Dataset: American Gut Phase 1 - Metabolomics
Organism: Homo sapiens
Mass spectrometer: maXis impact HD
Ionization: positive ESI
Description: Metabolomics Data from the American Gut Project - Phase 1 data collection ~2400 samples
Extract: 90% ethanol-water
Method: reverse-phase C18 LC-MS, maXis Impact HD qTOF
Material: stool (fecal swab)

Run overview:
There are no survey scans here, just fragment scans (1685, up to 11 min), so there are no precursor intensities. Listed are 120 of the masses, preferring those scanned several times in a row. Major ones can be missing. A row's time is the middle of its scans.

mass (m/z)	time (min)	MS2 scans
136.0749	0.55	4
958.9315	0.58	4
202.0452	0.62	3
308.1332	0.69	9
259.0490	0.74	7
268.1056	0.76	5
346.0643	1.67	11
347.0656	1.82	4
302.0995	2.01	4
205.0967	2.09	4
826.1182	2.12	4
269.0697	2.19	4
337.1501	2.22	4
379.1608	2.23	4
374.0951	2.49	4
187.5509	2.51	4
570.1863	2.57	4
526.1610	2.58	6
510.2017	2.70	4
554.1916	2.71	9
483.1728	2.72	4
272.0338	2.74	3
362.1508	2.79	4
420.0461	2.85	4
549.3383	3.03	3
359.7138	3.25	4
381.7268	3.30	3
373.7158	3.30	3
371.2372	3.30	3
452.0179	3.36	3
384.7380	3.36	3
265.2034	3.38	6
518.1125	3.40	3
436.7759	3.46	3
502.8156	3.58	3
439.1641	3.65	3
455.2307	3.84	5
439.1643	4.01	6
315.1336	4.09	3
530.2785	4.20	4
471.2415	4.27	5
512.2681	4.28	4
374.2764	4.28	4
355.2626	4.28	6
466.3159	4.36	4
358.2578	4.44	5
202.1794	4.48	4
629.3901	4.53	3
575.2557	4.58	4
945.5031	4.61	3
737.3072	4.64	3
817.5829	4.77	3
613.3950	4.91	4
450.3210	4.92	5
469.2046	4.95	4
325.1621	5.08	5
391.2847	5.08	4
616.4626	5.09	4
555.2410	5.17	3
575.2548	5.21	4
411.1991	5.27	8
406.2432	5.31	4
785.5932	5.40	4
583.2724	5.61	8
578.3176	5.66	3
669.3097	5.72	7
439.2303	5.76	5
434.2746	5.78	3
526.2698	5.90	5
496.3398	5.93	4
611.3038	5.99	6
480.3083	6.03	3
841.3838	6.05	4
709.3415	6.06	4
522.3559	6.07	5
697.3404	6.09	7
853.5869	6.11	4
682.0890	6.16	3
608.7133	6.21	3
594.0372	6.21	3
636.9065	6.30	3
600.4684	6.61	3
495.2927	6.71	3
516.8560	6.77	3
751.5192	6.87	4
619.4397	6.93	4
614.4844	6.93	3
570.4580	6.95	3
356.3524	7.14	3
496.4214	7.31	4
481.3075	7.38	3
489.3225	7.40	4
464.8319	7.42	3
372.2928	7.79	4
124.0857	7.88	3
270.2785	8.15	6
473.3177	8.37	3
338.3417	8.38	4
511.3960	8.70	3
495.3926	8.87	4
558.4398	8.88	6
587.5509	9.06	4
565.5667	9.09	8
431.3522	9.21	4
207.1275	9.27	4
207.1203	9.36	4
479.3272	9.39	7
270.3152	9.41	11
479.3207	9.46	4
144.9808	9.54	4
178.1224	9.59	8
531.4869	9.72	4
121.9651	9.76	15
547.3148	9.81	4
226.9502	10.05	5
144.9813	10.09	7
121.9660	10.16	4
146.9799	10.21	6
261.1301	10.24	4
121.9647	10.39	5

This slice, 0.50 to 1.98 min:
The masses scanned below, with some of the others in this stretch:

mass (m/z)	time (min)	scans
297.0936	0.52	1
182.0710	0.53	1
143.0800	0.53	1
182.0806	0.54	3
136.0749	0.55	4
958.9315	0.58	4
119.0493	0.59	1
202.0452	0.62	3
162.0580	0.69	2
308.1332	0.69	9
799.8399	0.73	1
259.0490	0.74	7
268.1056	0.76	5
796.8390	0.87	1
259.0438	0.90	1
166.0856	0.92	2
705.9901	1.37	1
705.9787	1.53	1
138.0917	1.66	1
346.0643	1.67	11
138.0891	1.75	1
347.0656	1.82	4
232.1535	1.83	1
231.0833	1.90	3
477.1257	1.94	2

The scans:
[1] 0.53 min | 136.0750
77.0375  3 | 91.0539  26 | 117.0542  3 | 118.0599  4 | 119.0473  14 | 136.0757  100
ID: Tentative composition C8H10NO+. A better scan would help confirm this.
Annotated peaks: m/z 77.0375 C6H5+ (loss of C2H5NO); m/z 91.0539 C7H7+ (loss of CH3NO); m/z 136.0757 precursor

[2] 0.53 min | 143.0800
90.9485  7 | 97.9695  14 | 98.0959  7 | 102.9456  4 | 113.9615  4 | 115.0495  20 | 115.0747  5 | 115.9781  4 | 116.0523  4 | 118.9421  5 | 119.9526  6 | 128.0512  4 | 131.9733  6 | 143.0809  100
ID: Precursor loses C2H4 to 115.0495. Small ions: 115.0495 C4H7N2O2+. No confident formula. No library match.

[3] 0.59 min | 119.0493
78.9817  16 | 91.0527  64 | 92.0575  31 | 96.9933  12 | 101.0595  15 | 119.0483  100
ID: Composition C8H7O+; not identified further. A better scan would help confirm this.

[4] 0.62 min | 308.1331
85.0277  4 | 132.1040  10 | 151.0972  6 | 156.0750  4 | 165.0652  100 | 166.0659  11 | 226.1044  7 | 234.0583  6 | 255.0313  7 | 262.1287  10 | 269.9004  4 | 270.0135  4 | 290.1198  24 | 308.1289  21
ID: Tentative composition C12H22NO8+. A better scan would help confirm this. Much of the strong signal is not assigned to this ion.

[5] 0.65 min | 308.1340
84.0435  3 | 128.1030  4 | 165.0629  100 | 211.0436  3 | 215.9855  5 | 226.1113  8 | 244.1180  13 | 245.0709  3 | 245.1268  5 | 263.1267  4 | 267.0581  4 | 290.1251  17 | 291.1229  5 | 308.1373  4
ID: Ion C12H22NO8+, likely [M+H]+ of C12H21NO8; structure open. Class: Carboxylic acids and derivatives. A better scan would help confirm this.
Annotated peaks: m/z 244.1180 C11H18NO5+ (loss of CH2O2 + H2O)

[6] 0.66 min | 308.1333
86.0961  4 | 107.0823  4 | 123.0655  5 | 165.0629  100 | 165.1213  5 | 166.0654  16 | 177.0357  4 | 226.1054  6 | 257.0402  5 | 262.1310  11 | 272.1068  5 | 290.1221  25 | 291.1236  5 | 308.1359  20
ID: Ion C12H22NO8+, likely [M+H]+ of C12H21NO8; structure open. Class: Carboxylic acids and derivatives. A better scan would help confirm this.
Annotated peaks: m/z 86.0961 C5H12N+; m/z 123.0655 C4H11O4+ (loss of C8H11NO4); m/z 290.1221 C12H20NO7+ (loss of H2O); m/z 308.1359 precursor

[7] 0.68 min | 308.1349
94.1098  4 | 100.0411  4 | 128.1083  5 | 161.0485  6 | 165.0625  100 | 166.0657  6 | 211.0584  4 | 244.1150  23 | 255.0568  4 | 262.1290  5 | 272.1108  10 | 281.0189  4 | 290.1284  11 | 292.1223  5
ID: Tentative composition C12H22NO8+. A better scan would help confirm this.
Annotated peaks: m/z 262.1290 C11H20NO6+ (loss of CH2O2)

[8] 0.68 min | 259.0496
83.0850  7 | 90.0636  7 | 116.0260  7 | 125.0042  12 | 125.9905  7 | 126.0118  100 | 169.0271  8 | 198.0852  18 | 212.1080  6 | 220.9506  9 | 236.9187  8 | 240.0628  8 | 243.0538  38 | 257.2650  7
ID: Ion C8H11N4O4S+, likely [M+H]+ of C8H10N4O4S; structure open. A better scan would help confirm this.
Ranked candidates for C8H10N4O4S [M+H]+: CON=C(C(=O)NCC(=O)O)c1csc(N)n1 (in silico), p=0.14; other, p=0.86
Annotated peaks: m/z 83.0850 C6H11+ (loss of C2N4O4S); m/z 125.0042 C4H3N3S+•; m/z 126.0118 C4H4N3S+ (loss of C4H7NO4)

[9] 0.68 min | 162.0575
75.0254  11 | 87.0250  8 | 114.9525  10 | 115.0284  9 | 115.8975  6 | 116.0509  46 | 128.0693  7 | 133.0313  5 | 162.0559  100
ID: Precursor loses H2S to 128.0693, CH2O2 to 116.0509, C2H5NO2 to 87.0250. No confident formula. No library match.

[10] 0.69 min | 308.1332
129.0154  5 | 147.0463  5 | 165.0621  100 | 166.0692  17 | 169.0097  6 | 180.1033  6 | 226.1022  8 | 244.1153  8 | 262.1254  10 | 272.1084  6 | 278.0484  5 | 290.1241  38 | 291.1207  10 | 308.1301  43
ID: Ion C12H22NO8+, likely [M+H]+ of C12H21NO8; structure open. Class: Carboxylic acids and derivatives. A better scan would help confirm this.
Annotated peaks: m/z 290.1241 C12H20NO7+ (loss of H2O); m/z 308.1301 precursor

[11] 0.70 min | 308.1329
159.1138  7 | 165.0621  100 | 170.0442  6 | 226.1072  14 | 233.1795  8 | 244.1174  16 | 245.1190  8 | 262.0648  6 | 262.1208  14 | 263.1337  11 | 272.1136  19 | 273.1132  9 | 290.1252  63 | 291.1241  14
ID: Ion C12H22NO8+, likely [M+H]+ of C12H21NO8; structure open. A better scan would help confirm this.
Annotated peaks: m/z 226.1072 C11H16NO4+; m/z 244.1174 C11H18NO5+ (loss of CH2O2 + H2O); m/z 272.1136 C12H18NO6+ (loss of 2 H2O)

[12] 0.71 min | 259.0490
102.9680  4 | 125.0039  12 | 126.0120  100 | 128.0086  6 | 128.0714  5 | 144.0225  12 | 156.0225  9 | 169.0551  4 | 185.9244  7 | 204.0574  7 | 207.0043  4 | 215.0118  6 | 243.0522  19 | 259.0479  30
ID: Ranked ion formulas (unconfirmed): C8H11N4O4S+, score 0.09. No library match.

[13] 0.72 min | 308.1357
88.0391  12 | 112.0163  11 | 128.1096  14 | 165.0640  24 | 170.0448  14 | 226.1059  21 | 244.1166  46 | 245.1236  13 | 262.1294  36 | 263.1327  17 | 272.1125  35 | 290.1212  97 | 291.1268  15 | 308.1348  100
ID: Precursor loses CH2O2 to 262.1294. Small ions: 88.0391 C3H6NO2+. No confident formula. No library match.

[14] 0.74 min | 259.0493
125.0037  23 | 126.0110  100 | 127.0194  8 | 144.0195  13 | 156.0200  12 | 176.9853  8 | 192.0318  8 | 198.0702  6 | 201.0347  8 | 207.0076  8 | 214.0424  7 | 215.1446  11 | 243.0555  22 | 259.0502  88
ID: Ion C8H11N4O4S+, likely [M+H]+ of C8H10N4O4S; structure open. A better scan would help confirm this.
Ranked candidates for C8H10N4O4S [M+H]+: CON=C(C(=O)NCC(=O)O)c1csc(N)n1 (in silico), p=0.14; other, p=0.86
Annotated peaks: m/z 125.0037 C4H3N3S+•; m/z 126.0110 C4H4N3S+ (loss of C4H7NO4); m/z 192.0318 C6H10NO4S+ (loss of C2HN3); m/z 259.0502 precursor

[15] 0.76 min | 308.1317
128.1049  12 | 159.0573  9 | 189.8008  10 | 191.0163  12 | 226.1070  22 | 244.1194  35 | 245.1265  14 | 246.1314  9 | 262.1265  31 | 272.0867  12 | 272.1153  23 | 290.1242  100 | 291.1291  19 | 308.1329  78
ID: Precursor loses CH2O2 to 262.1265. No confident formula. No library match.

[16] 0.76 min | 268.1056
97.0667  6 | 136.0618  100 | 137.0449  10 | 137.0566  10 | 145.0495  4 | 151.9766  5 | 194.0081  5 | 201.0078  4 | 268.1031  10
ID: Likely Adenosine, Nc1ncnc2c1ncn2C1OC(CO)C(O)C1O (C10H13N5O4, [M+H]+). Class: Purine nucleosides.
Ranked candidates for C10H13N5O4 [M+H]+: Adenosine, Nc1ncnc2c1ncn2C1OC(CO)C(O)C1O, p=0.90; other, p=0.10
Annotated peaks: m/z 136.0618 C5H6N5+ protonated adenine; m/z 137.0449 C5H5N4O+ (loss of C5H9NO3); m/z 145.0495 C6H9O4+ (loss of C4H5N5); m/z 268.1031 precursor

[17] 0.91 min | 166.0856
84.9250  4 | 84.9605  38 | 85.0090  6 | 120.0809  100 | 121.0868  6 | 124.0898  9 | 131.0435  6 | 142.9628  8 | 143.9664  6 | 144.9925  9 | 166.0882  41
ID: Likely Phenylalanine, NC(Cc1ccccc1)C(=O)O (C9H11NO2, [M+H]+). Class: Carboxylic acids and derivatives.
Ranked candidates for C9H11NO2 [M+H]+: Phenylalanine, NC(Cc1ccccc1)C(=O)O, p=0.86; other, p=0.14
Annotated peaks: m/z 120.0809 C8H10N+ phenylalanine immonium

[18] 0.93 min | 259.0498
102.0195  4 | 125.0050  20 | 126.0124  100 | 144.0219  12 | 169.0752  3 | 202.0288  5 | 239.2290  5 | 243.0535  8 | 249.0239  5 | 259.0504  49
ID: Ion C8H11N4O4S+, likely [M+H]+ of C8H10N4O4S; structure open.
Ranked candidates for C8H10N4O4S [M+H]+: CON=C(C(=O)NCC(=O)O)c1csc(N)n1 (in silico), p=0.19; other, p=0.81
Annotated peaks: m/z 125.0050 C6H5OS+ (loss of C2H6N4O3); m/z 126.0124 C4H4N3S+ (loss of C4H7NO4); m/z 144.0219 C4H6N3OS+ (loss of C4H5NO3); m/z 259.0504 precursor

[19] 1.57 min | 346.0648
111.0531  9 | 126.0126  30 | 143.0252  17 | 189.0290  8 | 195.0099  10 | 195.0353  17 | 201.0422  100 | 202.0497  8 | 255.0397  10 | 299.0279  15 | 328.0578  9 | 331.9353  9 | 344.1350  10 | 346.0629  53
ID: Tentative composition C11H16N5O4S2+. A better scan would help confirm this.

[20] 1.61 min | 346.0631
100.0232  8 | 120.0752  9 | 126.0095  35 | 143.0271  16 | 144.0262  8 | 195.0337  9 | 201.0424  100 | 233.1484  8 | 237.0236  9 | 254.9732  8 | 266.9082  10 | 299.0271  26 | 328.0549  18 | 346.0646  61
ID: Composition C11H16N5O4S2+; not identified further. A better scan would help confirm this.

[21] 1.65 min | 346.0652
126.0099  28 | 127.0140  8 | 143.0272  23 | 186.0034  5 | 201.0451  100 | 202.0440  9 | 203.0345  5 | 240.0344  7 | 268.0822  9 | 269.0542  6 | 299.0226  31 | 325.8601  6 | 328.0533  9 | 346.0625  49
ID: Ion C11H16N5O4S2+, likely [M+H]+ of C11H15N5O4S2; structure open. A better scan would help confirm this.
Ranked candidates for C11H15N5O4S2 [M+H]+: CON=C(C(=O)NCC1NC(C(=O)O)CS1)c1csc(N)n1 (in silico), p=0.14; other, p=0.86
Annotated peaks: m/z 143.0272 C5H7N2OS+; m/z 186.0034 C7H8NOS2+ (loss of C4H8N4O3); m/z 201.0451 C8H11NO3S+•; m/z 202.0440 C10H8N3S+; m/z 328.0533 C11H14N5O3S2+ (loss of H2O); m/z 346.0625 precursor

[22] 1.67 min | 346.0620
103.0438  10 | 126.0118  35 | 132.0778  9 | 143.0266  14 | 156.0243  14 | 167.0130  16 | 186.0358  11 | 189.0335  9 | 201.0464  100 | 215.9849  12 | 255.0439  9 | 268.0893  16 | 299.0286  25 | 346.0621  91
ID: Composition C11H16N5O4S2+; not identified further. A better scan would help confirm this.

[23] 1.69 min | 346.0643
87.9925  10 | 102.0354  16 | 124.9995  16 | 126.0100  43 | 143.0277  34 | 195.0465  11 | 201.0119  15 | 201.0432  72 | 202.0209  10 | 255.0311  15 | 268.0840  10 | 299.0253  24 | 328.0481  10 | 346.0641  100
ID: Ion C11H16N5O4S2+, likely [M+H]+ of C11H15N5O4S2; structure open. Class: Carboxylic acids and derivatives. A better scan would help confirm this.
Ranked candidates for C11H15N5O4S2 [M+H]+: CON=C(C(=O)NCC1NC(C(=O)O)CS1)c1csc(N)n1 (in silico), p=0.14; other, p=0.86
Annotated peaks: m/z 143.0277 C5H7N2OS+; m/z 201.0432 C6H9N4O2S+ (loss of C5H7NO2S); m/z 202.0209 C5H8N5S2+ (loss of C6H8O4); m/z 255.0311 C9H9N3O4S+•; m/z 299.0253 C10H11N4O3S2+ (loss of CH5NO); m/z 346.0641 precursor

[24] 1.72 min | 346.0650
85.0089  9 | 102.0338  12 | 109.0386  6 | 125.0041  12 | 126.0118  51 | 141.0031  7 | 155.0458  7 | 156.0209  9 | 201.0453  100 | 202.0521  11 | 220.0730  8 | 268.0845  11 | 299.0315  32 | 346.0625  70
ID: Ion C11H16N5O4S2+, likely [M+H]+ of C11H15N5O4S2; structure open. Class: Carboxylic acids and derivatives. A better scan would help confirm this.
Ranked candidates for C11H15N5O4S2 [M+H]+: CON=C(C(=O)NCC1NC(C(=O)O)CS1)c1csc(N)n1 (in silico), p=0.14; other, p=0.86
Annotated peaks: m/z 102.0338 C7H4N+; m/z 109.0386 C5H5N2O+; m/z 125.0041 C4H3N3S+•; m/z 126.0118 C4H4N3S+; m/z 201.0453 C8H11NO3S+•; m/z 202.0521 C8H12NO3S+ (loss of C3H4N4OS); m/z 268.0845 C10H14N5O2S+ (loss of CH2O2S); m/z 346.0625 precursor

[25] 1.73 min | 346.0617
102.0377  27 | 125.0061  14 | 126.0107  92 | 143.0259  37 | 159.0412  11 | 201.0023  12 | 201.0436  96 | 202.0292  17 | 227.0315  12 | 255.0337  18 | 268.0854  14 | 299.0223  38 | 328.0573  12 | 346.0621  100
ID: Ion C11H16N5O4S2+, likely [M+H]+ of C11H15N5O4S2; structure open. Class: Carboxylic acids and derivatives. A better scan would help confirm this.
Ranked candidates for C11H15N5O4S2 [M+H]+: CON=C(C(=O)NCC1NC(C(=O)O)CS1)c1csc(N)n1 (in silico), p=0.14; other, p=0.86
Annotated peaks: m/z 102.0377 C4H8NS+; m/z 125.0061 C6H5OS+; m/z 201.0023 C6H7N3OS2+•; m/z 201.0436 C6H9N4O2S+ (loss of C5H7NO2S); m/z 202.0292 C8H10O4S+•; m/z 268.0854 C10H14N5O2S+ (loss of CH2O2S); m/z 346.0621 precursor

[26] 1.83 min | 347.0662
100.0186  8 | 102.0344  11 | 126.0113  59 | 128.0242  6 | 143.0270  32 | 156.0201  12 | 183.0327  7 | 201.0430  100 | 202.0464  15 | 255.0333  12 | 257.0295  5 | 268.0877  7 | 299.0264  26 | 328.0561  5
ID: Ion C11H16N5O4S2+, likely [M+H]+ of C11H15N5O4S2; structure open. What was isolated is the M+1 isotope of that ion.

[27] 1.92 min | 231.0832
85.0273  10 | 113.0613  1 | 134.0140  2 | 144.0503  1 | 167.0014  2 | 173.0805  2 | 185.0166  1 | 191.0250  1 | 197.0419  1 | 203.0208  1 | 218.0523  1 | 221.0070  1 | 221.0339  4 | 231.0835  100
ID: Ion C8H16NaO6+, likely [M+Na]+ of C8H16O6; structure open. This ion alone may not settle the call.
Annotated peaks: m/z 85.0273 C4H5O2+; m/z 173.0805 C8H13O4+; m/z 231.0835 precursor

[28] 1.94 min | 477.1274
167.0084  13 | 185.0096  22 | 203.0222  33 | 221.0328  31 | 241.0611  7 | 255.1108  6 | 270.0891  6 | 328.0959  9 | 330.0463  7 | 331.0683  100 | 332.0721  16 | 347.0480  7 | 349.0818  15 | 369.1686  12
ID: Reads as metal adduct ion.

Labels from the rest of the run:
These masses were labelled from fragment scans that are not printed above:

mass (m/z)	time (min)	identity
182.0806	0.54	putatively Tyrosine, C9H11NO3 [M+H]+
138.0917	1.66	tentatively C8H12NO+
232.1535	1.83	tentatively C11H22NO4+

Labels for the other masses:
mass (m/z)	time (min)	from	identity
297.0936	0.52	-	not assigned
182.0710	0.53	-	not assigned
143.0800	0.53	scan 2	not assigned
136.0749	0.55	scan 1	tentatively C8H10NO+
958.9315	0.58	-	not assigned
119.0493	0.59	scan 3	probably C8H7O+
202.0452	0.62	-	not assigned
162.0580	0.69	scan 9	not assigned
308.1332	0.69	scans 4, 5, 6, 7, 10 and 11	probably C12H21NO8 [M+H]+
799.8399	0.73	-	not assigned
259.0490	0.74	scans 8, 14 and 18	probably C8H10N4O4S [M+H]+
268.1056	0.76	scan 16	likely Adenosine, C10H13N5O4 [M+H]+
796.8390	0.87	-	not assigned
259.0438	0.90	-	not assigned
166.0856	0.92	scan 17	likely Phenylalanine, C9H11NO2 [M+H]+
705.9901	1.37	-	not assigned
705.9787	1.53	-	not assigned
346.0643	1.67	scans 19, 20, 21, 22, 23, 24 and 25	probably C11H15N5O4S2 [M+H]+
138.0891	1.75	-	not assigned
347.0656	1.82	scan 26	perhaps an isotope peak of C11H16N5O4S2+
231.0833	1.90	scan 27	probably C8H16O6 [M+Na]+
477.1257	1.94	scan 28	probably a metal adduct ion